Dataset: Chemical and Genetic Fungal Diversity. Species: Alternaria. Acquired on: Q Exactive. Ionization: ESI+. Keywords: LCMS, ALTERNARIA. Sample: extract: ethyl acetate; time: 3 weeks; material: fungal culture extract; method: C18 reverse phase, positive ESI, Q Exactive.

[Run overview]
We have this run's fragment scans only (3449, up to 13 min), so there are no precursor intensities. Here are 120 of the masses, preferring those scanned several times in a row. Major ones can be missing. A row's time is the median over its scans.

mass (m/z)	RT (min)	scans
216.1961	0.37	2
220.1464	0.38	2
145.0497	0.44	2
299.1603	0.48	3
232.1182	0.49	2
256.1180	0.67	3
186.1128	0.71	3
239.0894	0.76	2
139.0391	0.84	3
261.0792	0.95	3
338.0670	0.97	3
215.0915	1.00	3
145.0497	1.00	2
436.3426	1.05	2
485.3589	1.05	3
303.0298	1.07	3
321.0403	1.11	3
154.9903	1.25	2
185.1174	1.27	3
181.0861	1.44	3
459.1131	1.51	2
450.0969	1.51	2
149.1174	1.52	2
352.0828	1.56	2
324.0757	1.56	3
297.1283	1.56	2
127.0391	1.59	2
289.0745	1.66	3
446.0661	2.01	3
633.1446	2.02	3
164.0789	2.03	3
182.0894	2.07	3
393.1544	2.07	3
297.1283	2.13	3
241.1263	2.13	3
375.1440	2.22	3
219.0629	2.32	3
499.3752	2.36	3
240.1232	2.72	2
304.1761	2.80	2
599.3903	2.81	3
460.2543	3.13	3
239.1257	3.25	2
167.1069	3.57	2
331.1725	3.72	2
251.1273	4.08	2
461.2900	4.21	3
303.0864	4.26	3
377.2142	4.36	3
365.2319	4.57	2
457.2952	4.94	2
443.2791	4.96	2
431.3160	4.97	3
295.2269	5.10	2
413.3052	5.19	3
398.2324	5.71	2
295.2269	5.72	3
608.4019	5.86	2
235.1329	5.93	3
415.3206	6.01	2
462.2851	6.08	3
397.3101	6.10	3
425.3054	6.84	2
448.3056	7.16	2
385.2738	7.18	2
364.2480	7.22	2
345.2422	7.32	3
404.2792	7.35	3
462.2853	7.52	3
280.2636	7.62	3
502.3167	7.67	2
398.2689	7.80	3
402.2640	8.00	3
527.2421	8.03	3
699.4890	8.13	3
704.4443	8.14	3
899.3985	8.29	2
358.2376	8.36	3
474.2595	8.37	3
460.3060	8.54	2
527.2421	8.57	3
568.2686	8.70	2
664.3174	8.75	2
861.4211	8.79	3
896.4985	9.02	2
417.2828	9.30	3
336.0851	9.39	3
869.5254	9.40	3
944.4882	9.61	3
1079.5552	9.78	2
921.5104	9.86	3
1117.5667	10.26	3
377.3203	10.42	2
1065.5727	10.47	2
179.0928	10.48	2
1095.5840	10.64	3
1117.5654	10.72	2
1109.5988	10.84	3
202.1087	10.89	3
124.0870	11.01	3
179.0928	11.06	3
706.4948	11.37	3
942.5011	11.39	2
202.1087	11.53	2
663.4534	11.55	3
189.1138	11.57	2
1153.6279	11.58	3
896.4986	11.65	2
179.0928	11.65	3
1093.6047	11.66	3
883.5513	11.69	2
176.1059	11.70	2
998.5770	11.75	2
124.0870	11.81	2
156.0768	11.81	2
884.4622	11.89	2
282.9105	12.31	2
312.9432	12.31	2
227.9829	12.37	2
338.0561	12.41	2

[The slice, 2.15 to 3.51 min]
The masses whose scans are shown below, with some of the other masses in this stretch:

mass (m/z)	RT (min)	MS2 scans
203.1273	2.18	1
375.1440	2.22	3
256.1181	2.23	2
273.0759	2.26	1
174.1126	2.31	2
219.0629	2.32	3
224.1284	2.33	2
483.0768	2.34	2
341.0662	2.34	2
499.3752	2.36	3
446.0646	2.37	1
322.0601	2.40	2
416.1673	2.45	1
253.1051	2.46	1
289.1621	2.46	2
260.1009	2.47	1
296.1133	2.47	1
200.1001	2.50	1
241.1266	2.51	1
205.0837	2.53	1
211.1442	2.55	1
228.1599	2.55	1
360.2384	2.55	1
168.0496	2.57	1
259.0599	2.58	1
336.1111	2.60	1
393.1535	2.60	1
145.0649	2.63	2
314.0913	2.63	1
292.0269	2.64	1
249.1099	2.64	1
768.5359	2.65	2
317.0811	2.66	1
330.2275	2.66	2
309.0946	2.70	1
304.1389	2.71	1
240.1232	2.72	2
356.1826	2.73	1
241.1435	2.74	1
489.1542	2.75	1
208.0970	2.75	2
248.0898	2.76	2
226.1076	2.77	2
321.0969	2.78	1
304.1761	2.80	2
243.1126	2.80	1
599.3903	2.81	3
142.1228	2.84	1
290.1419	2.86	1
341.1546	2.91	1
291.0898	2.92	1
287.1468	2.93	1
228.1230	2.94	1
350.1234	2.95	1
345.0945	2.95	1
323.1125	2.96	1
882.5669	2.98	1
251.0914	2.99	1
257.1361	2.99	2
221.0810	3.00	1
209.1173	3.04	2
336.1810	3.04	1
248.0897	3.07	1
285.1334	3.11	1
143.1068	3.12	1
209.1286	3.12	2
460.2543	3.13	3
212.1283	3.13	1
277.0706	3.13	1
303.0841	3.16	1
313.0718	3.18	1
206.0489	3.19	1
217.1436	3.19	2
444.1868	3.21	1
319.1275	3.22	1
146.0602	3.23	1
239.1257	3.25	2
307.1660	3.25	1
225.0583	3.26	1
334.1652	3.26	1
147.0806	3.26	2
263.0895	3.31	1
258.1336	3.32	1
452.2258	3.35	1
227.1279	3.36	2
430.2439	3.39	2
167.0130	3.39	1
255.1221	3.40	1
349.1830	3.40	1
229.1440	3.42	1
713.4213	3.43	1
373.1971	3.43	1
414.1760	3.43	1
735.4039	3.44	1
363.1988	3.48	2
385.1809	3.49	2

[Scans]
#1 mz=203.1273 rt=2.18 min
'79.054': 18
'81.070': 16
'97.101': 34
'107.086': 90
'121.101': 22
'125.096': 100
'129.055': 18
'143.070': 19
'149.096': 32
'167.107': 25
Level 3: related to the [M+H]+ ion of 2-[(2R,5S)-5-[(2S)-2-hydroxybutyl]oxolan-2-yl]propanoic acid, CCC(O)CC1CCC(C(C)C(=O)O)O1, with -CH2 (-14.0157 Da). Likely C10H18O4, observed as [M+H]+. The formula is firmer than the structure.
Annotated peaks: 79.054 C6H7+ | 81.070 C6H9+ | 97.101 C7H13+ | 107.086 C8H11+ | 121.101 C9H13+ | 125.096 C8H13O+ (C2H6O3 lost) | 129.055 C6H9O3+ (C4H10O lost) | 143.070 C7H11O3+ (C3H8O lost) | 149.096 C10H13O+ (3 H2O lost) | 167.107 C10H15O2+ (2 H2O lost)

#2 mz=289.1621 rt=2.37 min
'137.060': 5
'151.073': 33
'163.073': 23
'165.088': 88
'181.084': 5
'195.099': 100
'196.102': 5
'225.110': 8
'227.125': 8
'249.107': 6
Ion C10H21N6O4+, likely [M+H]+ of C10H20N6O4; structure open. Estimated probability 0.92.
Annotated peaks: 195.099 C7H11N6O+ | 225.110 C8H13N6O2+ | 227.125 C8H15N6O2+ (C2H6O2 lost)
Possible structures for C10H20N6O4 [M+H]+ (probability): COCN(CO)c1nc(N)nc(N(COC)COC)n1 (50%) | COCNc1nc(NCOC)nc(N(CO)COC)n1 (13%) | other (37%)

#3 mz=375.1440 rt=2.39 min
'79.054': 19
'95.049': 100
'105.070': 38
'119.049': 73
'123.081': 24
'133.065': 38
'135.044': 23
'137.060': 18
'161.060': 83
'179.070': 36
Best ion formula, uncertain: C20H23O7+. Estimated probability 0.81.
Annotated peaks: 79.054 C6H7+ | 95.049 C6H7O+ | 105.070 C8H9+ | 119.049 C8H7O+ | 123.081 C8H11O+ | 133.065 C9H9O+ | 135.044 C8H7O2+ | 137.060 C8H9O2+ | 161.060 C10H9O2+ | 179.070 C10H11O3+

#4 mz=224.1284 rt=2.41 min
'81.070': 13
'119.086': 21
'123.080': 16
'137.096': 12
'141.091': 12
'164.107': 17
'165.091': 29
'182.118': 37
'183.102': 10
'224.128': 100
Composition C12H18NO3+; not identified further. Estimated probability 0.99.
Annotated peaks: 81.070 C6H9+ | 119.086 C9H11+ | 123.080 C8H11O+ | 137.096 C9H13O+ (C3H5NO2 lost) | 141.091 C8H13O2+ (C4H5NO lost) | 164.107 C10H14NO+ (C2H4O2 lost) | 165.091 C10H13O2+ (C2H5NO lost) | 182.118 C10H16NO2+ (C2H2O lost) | 183.102 C10H15O3+ (C2H3N lost) | 224.128 C12H18NO3+ precursor

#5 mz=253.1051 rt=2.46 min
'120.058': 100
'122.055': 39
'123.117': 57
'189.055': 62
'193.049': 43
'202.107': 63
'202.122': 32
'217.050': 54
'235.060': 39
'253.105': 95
Best ion formula, uncertain: C11H18NaO5+. This ion alone may not settle the call.

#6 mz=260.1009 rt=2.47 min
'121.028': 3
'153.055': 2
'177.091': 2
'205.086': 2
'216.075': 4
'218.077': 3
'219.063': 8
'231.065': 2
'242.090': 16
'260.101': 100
Mass differences fit H2O to 242.090. Fragments with one fitting formula: 153.055 C8H9O3+.

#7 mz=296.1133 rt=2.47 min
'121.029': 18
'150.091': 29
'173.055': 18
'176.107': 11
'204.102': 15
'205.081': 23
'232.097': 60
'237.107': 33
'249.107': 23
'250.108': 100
Ion C14H18NO6+, likely [M+H]+ of C14H17NO6; structure open. Estimated probability 0.97.
Annotated peaks: 121.029 C7H5O2+ | 150.091 C9H12NO+ | 176.107 C11H14NO+ | 204.102 C12H14NO2+ (C2H4O4 lost) | 232.097 C13H14NO3+ (CH2O2 + H2O lost) | 250.108 C13H16NO4+ (CH2O2 lost)

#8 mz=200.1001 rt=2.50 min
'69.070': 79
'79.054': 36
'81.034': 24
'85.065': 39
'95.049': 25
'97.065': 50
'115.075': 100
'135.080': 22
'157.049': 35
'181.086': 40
Ion C10H15O4+, likely [M+H]+ of C10H14O4; structure open. What was isolated is the M+1 isotope of that ion. Estimated probability 0.89.

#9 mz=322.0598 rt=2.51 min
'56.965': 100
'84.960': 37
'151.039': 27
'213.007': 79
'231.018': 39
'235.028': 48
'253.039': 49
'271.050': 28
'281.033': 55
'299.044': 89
Likely calcium adduct ion: CaC13H16NO6+. Estimated probability 0.72.

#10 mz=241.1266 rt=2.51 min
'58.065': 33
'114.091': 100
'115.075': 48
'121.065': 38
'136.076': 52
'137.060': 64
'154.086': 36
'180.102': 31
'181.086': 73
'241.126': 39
Ion C12H18NO4+, likely [M+H]+ of C12H17NO4; structure open. What was isolated is the M+1 isotope of that ion. Estimated probability 0.70.

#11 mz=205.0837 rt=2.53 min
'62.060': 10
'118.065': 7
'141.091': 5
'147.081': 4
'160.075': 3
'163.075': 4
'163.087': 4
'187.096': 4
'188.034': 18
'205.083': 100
Best ion formula, uncertain: C10H14NaO3+. This scan alone may not settle the call.

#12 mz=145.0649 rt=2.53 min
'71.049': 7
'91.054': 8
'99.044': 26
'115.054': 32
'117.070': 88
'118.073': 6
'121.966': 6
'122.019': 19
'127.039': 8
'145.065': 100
Composition C10H9O+; not identified further. Estimated probability 1.00.
Annotated peaks: 91.054 C7H7+ (C3H2O lost) | 115.054 C9H7+ (CH2O lost) | 117.070 C9H9+ (CO lost) | 145.065 C10H9O+ precursor

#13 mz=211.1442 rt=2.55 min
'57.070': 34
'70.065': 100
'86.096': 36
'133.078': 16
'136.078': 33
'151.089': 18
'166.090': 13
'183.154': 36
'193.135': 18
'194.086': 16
Fragments with one fitting formula: 86.096 C5H12N+, 70.065 C4H8N+, 57.070 C4H9+.

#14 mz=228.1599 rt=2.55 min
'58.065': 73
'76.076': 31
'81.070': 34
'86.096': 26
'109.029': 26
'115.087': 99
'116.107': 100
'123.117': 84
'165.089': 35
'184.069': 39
Composition C12H22NO3+; not identified further. Estimated probability 0.92.
Annotated peaks: 81.070 C6H9+ | 109.029 C6H5O2+ | 123.117 C9H15+

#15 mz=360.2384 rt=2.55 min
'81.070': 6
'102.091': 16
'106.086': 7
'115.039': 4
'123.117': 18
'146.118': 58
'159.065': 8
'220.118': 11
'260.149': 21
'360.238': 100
Ion C18H34NO6+, likely [M+H]+ of C18H33NO6; structure open. Estimated probability 0.90. Class: Fatty Acyls. This scan alone may not settle the call.
Annotated peaks: 81.070 C6H9+ | 102.091 C5H12NO+ | 106.086 C4H12NO2+ | 115.039 C5H7O3+ | 123.117 C9H15+ | 146.118 C7H16NO2+ | 159.065 C7H11O4+ | 220.118 C9H18NO5+ | 260.149 C12H22NO5+ | 360.238 C18H34NO6+ precursor
Possible structures for C18H33NO6 [M+H]+ (probability): COC(=O)CCC(=O)OCCOCCN1C(C)(C)CC(O)CC1(C)C (in silico) (10%) | COC(=O)CCC(=O)OC1CC(C)(C)N(OCC(C)(C)O)C(C)(C)C1 (6%) | other (84%)

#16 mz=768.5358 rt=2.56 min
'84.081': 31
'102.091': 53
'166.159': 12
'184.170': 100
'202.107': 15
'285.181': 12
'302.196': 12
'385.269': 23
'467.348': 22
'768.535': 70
Fragments with one fitting formula: 166.159 C11H20N+, 102.091 C5H12NO+, 84.081 C5H10N+.

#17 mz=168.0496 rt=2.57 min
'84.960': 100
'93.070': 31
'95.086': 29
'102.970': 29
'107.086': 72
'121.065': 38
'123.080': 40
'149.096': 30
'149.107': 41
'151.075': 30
Fragments with one fitting formula: 121.065 C8H9O+, 93.070 C7H9+.

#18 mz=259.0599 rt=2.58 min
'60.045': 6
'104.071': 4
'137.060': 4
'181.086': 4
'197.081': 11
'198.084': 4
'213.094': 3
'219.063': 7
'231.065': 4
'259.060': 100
Mass differences fit CO to 231.065. Fragments with one fitting formula: 137.060 C8H9O2+, 104.071 C4H10NO2+, 60.045 C2H6NO+.

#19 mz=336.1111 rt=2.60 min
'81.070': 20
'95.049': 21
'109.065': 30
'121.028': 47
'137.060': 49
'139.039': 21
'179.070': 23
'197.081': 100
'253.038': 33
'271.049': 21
Likely calcium adduct ion: CaC15H22NO5+. Estimated probability 0.53.

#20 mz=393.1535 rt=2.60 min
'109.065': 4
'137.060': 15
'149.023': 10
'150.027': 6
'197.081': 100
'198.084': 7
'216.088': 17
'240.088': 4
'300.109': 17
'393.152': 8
Best ion formula, uncertain: C20H25O8+. This scan alone may not settle the call. Estimated probability 0.82.
Annotated peaks: 109.065 C7H9O+ | 137.060 C8H9O2+ | 149.023 C8H5O3+ | 197.081 C10H13O4+ | 393.152 C20H25O8+ precursor

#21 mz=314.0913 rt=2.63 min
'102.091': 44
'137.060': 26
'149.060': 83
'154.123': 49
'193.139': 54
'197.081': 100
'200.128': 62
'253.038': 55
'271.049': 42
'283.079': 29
Fragments with one fitting formula: 154.123 C9H16NO+, 102.091 C5H12NO+.

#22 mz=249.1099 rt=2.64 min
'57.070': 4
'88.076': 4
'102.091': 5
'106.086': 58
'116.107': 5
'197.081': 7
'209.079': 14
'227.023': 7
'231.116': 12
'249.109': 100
Composition C12H18NaO4+; not identified further. This ion alone may not settle the call.

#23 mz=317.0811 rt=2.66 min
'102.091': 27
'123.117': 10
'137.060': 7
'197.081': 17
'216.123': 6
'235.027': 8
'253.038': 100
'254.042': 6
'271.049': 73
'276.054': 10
Fragments with one fitting formula: 137.060 C8H9O2+, 123.117 C9H15+, 102.091 C5H12NO+.

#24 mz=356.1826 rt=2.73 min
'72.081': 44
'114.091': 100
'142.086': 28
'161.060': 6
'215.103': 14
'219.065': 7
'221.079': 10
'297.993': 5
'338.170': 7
Composition C16H26N3O6+; not identified further. Estimated probability 0.95.
Annotated peaks: 72.081 C4H10N+ | 114.091 C6H12NO+ | 142.086 C7H12NO2+ | 161.060 C10H9O2+ | 215.103 C9H15N2O4+ | 338.170 C16H24N3O5+ (H2O lost)

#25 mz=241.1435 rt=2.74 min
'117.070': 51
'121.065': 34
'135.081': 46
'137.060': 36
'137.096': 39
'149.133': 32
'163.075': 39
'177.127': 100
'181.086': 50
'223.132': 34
Ion C13H21O4+, likely [M+H]+ of C13H20O4; structure open. Estimated probability 0.90.
Annotated peaks: 117.070 C9H9+ | 121.065 C8H9O+ | 135.081 C9H11O+ | 137.060 C8H9O2+ | 137.096 C9H13O+ | 149.133 C11H17+ (C2H4O4 lost) | 163.075 C10H11O2+ | 177.127 C12H17O+ (CH2O2 + H2O lost) | 181.086 C10H13O3+ (C3H8O lost) | 223.132 C13H19O3+ (H2O lost)

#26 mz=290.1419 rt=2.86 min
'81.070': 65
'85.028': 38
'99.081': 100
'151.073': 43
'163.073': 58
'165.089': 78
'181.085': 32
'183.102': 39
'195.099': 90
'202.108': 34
Fragments with one fitting formula: 99.081 C6H11O+, 85.028 C4H5O2+, 81.070 C6H9+.

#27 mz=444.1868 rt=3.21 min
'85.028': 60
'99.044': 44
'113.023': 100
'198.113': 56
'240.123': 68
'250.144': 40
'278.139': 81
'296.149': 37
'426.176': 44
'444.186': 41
Composition C20H30NO10+; not identified further. Estimated probability 0.98.
Annotated peaks: 85.028 C4H5O2+ | 99.044 C5H7O2+ | 113.023 C5H5O3+ | 198.113 C10H16NO3+ | 240.123 C12H18NO4+ | 250.144 C14H20NO3+ | 278.139 C15H20NO4+ | 296.149 C15H22NO5+ | 426.176 C20H28NO9+ (H2O lost) | 444.186 C20H30NO10+ precursor

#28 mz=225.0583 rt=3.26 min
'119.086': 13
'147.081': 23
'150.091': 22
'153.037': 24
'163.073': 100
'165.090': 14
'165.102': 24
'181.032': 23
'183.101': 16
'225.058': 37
Fragments with one fitting formula: 119.086 C9H11+.

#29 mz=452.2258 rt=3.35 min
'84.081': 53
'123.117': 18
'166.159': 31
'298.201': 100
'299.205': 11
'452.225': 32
[M+Na]+ of C21H35NO8; best candidate, uncertain: COC(=O)CCC(=O)OCCN1C(C)(C)CC(OC(=O)CCC(=O)OC)CC1(C)C. Estimated probability 0.52.
Annotated peaks: 84.081 C5H10N+ | 123.117 C9H15+ | 166.159 C11H20N+ | 298.201 C16H28NO4+ | 452.225 C21H35NNaO8+ precursor
Possible structures for C21H35NO8 [M+Na]+ (probability): COC(=O)CCC(=O)OCCN1C(C)(C)CC(OC(=O)CCC(=O)OC)CC1(C)C (52%) | other (48%)

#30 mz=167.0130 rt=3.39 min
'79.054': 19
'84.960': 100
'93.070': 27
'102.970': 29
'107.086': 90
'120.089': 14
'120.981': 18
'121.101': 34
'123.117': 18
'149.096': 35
Reads as inorganic or metal-containing ion. This scan alone may not settle the call. Estimated probability 0.78.

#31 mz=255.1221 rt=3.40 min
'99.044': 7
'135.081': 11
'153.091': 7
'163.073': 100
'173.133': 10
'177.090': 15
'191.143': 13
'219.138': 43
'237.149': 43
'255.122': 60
Ion C13H19O5+, likely [M+H]+ of C13H18O5; structure open. Some main peaks are unassigned, so the spectrum may be mixed.

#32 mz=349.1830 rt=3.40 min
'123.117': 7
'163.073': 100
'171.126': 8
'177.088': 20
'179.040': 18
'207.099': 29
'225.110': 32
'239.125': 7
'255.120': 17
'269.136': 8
Tentatively COCN(CO)c1nc(N(CO)CO)nc(N(COC)COC)n1 or a related isomer (C12H24N6O6, [M+H]+). Estimated probability 0.52. Class: Organonitrogen compounds.
Annotated peaks: 163.073 C6H7N6+ | 177.088 C7H9N6+ | 239.125 C9H15N6O2+ | 255.120 C9H15N6O3+ | 269.136 C10H17N6O3+

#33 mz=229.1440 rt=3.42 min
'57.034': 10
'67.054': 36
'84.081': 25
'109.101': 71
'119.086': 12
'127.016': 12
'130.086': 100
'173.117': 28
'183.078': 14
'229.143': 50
Fragments with one fitting formula: 173.117 C9H17O3+, 109.101 C8H13+, 84.081 C5H10N+, 67.054 C5H7+, 57.034 C3H5O+.

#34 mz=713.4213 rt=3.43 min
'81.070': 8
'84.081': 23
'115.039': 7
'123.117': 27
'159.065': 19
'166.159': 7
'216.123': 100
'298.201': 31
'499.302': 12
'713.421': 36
Best ion formula, uncertain: C36H61N2O12+. Estimated probability 0.67.
Annotated peaks: 81.070 C6H9+ | 84.081 C5H10N+ | 115.039 C5H7O3+ | 123.117 C9H15+ | 159.065 C7H11O4+ | 166.159 C11H20N+ | 216.123 C10H18NO4+ | 298.201 C16H28NO4+ | 499.302 C25H43N2O8+ | 713.421 C36H61N2O12+ precursor

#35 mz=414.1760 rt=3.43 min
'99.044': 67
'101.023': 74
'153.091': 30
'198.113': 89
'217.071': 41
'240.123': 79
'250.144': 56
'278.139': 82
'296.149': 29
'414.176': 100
Composition C19H28NO9+; not identified further. Estimated probability 0.99.
Annotated peaks: 99.044 C5H7O2+ | 101.023 C4H5O3+ | 153.091 C9H13O2+ | 198.113 C10H16NO3+ | 217.071 C9H13O6+ | 240.123 C12H18NO4+ | 250.144 C14H20NO3+ | 278.139 C15H20NO4+ | 296.149 C15H22NO5+ | 414.176 C19H28NO9+ precursor

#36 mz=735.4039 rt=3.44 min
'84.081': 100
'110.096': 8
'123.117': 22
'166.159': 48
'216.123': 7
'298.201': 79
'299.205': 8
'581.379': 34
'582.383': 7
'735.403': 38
Fragments with one fitting formula: 166.159 C11H20N+, 123.117 C9H15+, 110.096 C7H12N+, 84.081 C5H10N+.

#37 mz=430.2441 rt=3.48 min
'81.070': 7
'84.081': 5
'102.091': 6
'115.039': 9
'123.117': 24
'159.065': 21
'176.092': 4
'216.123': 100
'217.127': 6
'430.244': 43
Elutes with scan 29, and together they fit one molecule, C21H35NO8, as [M+Na]+ there and [M+H]+ here. [M+H]+ of C21H35NO8, probably COC(=O)CCC(=O)OCCN1C(C)(C)CC(OC(=O)CCC(=O)OC)CC1(C)C. Estimated probability 0.77. Class: Carboxylic acids and derivatives.
Annotated peaks: 81.070 C6H9+ | 84.081 C5H10N+ tetrahydropyridinium (piperidine type) | 102.091 C5H12NO+ | 115.039 C5H7O3+ from *C(=O)CCC(=O)OC | 123.117 C9H15+ | 159.065 C7H11O4+ from *CCOC(=O)CCC(=O)OC | 176.092 C7H14NO4+ | 216.123 C10H18NO4+ | 430.244 C21H36NO8+ precursor
Possible structures for C21H35NO8 [M+H]+ (probability): COC(=O)CCC(=O)OCCN1C(C)(C)CC(OC(=O)CCC(=O)OC)CC1(C)C (77%) | other (23%)

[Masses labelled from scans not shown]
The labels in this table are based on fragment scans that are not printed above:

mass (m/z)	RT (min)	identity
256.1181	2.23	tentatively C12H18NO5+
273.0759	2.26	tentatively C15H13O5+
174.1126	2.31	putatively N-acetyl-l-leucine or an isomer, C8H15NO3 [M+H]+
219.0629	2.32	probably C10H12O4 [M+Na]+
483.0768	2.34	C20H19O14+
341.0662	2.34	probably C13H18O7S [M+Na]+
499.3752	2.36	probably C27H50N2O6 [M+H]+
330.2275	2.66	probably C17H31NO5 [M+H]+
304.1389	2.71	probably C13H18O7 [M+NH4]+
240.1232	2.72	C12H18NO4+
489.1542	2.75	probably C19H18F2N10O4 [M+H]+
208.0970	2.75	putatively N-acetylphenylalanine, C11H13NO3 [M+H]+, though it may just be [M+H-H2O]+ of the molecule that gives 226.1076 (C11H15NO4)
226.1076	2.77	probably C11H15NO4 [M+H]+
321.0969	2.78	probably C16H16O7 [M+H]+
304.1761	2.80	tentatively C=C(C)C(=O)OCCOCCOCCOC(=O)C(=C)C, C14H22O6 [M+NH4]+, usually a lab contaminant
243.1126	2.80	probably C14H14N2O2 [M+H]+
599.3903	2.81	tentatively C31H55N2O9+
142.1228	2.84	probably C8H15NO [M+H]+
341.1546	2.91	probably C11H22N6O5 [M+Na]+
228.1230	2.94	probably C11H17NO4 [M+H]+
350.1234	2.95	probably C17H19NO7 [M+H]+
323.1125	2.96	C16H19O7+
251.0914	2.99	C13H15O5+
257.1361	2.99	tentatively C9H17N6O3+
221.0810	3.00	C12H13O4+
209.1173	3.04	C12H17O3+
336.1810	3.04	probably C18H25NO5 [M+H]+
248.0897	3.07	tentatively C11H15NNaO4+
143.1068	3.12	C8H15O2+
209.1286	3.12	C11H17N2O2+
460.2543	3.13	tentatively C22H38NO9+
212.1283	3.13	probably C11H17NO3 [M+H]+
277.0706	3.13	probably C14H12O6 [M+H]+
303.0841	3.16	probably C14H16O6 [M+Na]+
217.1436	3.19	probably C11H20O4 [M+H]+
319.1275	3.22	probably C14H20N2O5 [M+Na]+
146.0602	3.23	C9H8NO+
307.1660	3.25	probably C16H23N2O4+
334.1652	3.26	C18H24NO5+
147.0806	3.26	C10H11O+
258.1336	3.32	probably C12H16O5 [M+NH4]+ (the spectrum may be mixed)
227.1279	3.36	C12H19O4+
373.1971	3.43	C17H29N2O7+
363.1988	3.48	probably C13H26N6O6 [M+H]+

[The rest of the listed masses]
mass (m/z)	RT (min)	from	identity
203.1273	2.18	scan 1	probably C10H18O4 [M+H]+
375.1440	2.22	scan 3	tentatively C20H23O7+
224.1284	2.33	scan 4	C12H18NO3+
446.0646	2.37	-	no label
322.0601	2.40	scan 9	probably a calcium adduct ion
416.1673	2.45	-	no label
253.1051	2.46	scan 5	tentatively C11H18NaO5+
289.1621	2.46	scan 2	probably C10H20N6O4 [M+H]+
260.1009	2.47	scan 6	no label
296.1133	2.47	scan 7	probably C14H17NO6 [M+H]+
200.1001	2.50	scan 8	perhaps an isotope peak of C10H15O4+
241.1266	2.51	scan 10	perhaps an isotope peak of C12H18NO4+
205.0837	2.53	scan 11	tentatively C10H14NaO3+
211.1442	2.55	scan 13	no label
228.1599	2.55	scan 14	C12H22NO3+
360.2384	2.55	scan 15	probably C18H33NO6 [M+H]+
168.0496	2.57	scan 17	no label
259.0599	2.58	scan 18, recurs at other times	no label (perhaps background, or a peak's tail)
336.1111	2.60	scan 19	probably a calcium adduct ion
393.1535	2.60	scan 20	tentatively C20H25O8+
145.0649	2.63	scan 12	C10H9O+
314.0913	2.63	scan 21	no label
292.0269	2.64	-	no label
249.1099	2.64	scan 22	probably C12H18NaO4+
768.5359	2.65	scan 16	no label
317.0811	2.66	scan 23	no label
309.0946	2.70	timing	probably [M+Na]+ of the molecule that gives 304.1389 (C13H18O7)
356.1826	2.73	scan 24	C16H26N3O6+
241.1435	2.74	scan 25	probably C13H20O4 [M+H]+
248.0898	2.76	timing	probably [M+Na]+ of the molecule that gives 226.1076 (C11H15NO4)
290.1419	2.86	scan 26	no label
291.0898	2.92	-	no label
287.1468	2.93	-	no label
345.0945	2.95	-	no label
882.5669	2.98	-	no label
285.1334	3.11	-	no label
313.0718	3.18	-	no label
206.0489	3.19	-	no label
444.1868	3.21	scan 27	C20H30NO10+
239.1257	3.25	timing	probably [M+Na]+ of the molecule that gives 217.1436 (C11H20O4)
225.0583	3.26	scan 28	no label
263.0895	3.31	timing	probably [M+Na]+ of the molecule that gives 258.1336 (C12H16O5)
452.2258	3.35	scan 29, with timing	probably [M+Na]+ of the molecule that gives 430.2439 (C21H35NO8), usually a lab contaminant
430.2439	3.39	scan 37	likely COC(=O)CCC(=O)OCCN1C(C)(C)CC(OC(=O)CCC(=O)OC)CC1(C)C, C21H35NO8 [M+H]+, usually a lab contaminant
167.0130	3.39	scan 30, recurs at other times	probably an inorganic or metal-containing ion (perhaps background, or a peak's tail)
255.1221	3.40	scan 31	probably C13H18O5 [M+H]+ (the spectrum may be mixed)
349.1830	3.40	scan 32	tentatively COCN(CO)c1nc(N(CO)CO)nc(N(COC)COC)n1 or an isomer, C12H24N6O6 [M+H]+, usually a lab contaminant
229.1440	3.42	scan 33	no label
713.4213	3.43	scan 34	tentatively C36H61N2O12+
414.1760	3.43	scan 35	C19H28NO9+
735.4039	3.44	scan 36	no label
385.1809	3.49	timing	probably [M+Na]+ of the molecule that gives 363.1988 (C13H26N6O6)

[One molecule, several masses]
- At 2.71 min, 2 masses probably come from one molecule, C13H18O7: 304.1389 [M+NH4]+ and 309.0946 [M+Na]+.
- At 2.77 min, 2 masses probably come from one molecule, C11H15NO4: 226.1076 [M+H]+ and 248.0898 [M+Na]+.
- At 3.19 min, 2 masses probably come from one molecule, C11H20O4: 217.1436 [M+H]+ and 239.1257 [M+Na]+.
- At 3.32 min, 2 masses probably come from one molecule, C12H16O5: 258.1336 [M+NH4]+ and 263.0895 [M+Na]+.
- At 3.39 min, 2 masses probably come from one molecule, likely COC(=O)CCC(=O)OCCN1C(C)(C)CC(OC(=O)CCC(=O)OC)CC1(C)C (C21H35NO8), usually a lab contaminant: 430.2439 [M+H]+ and 452.2258 [M+Na]+.
- At 3.48 min, 2 masses probably come from one molecule, C13H26N6O6: 363.1988 [M+H]+ and 385.1809 [M+Na]+.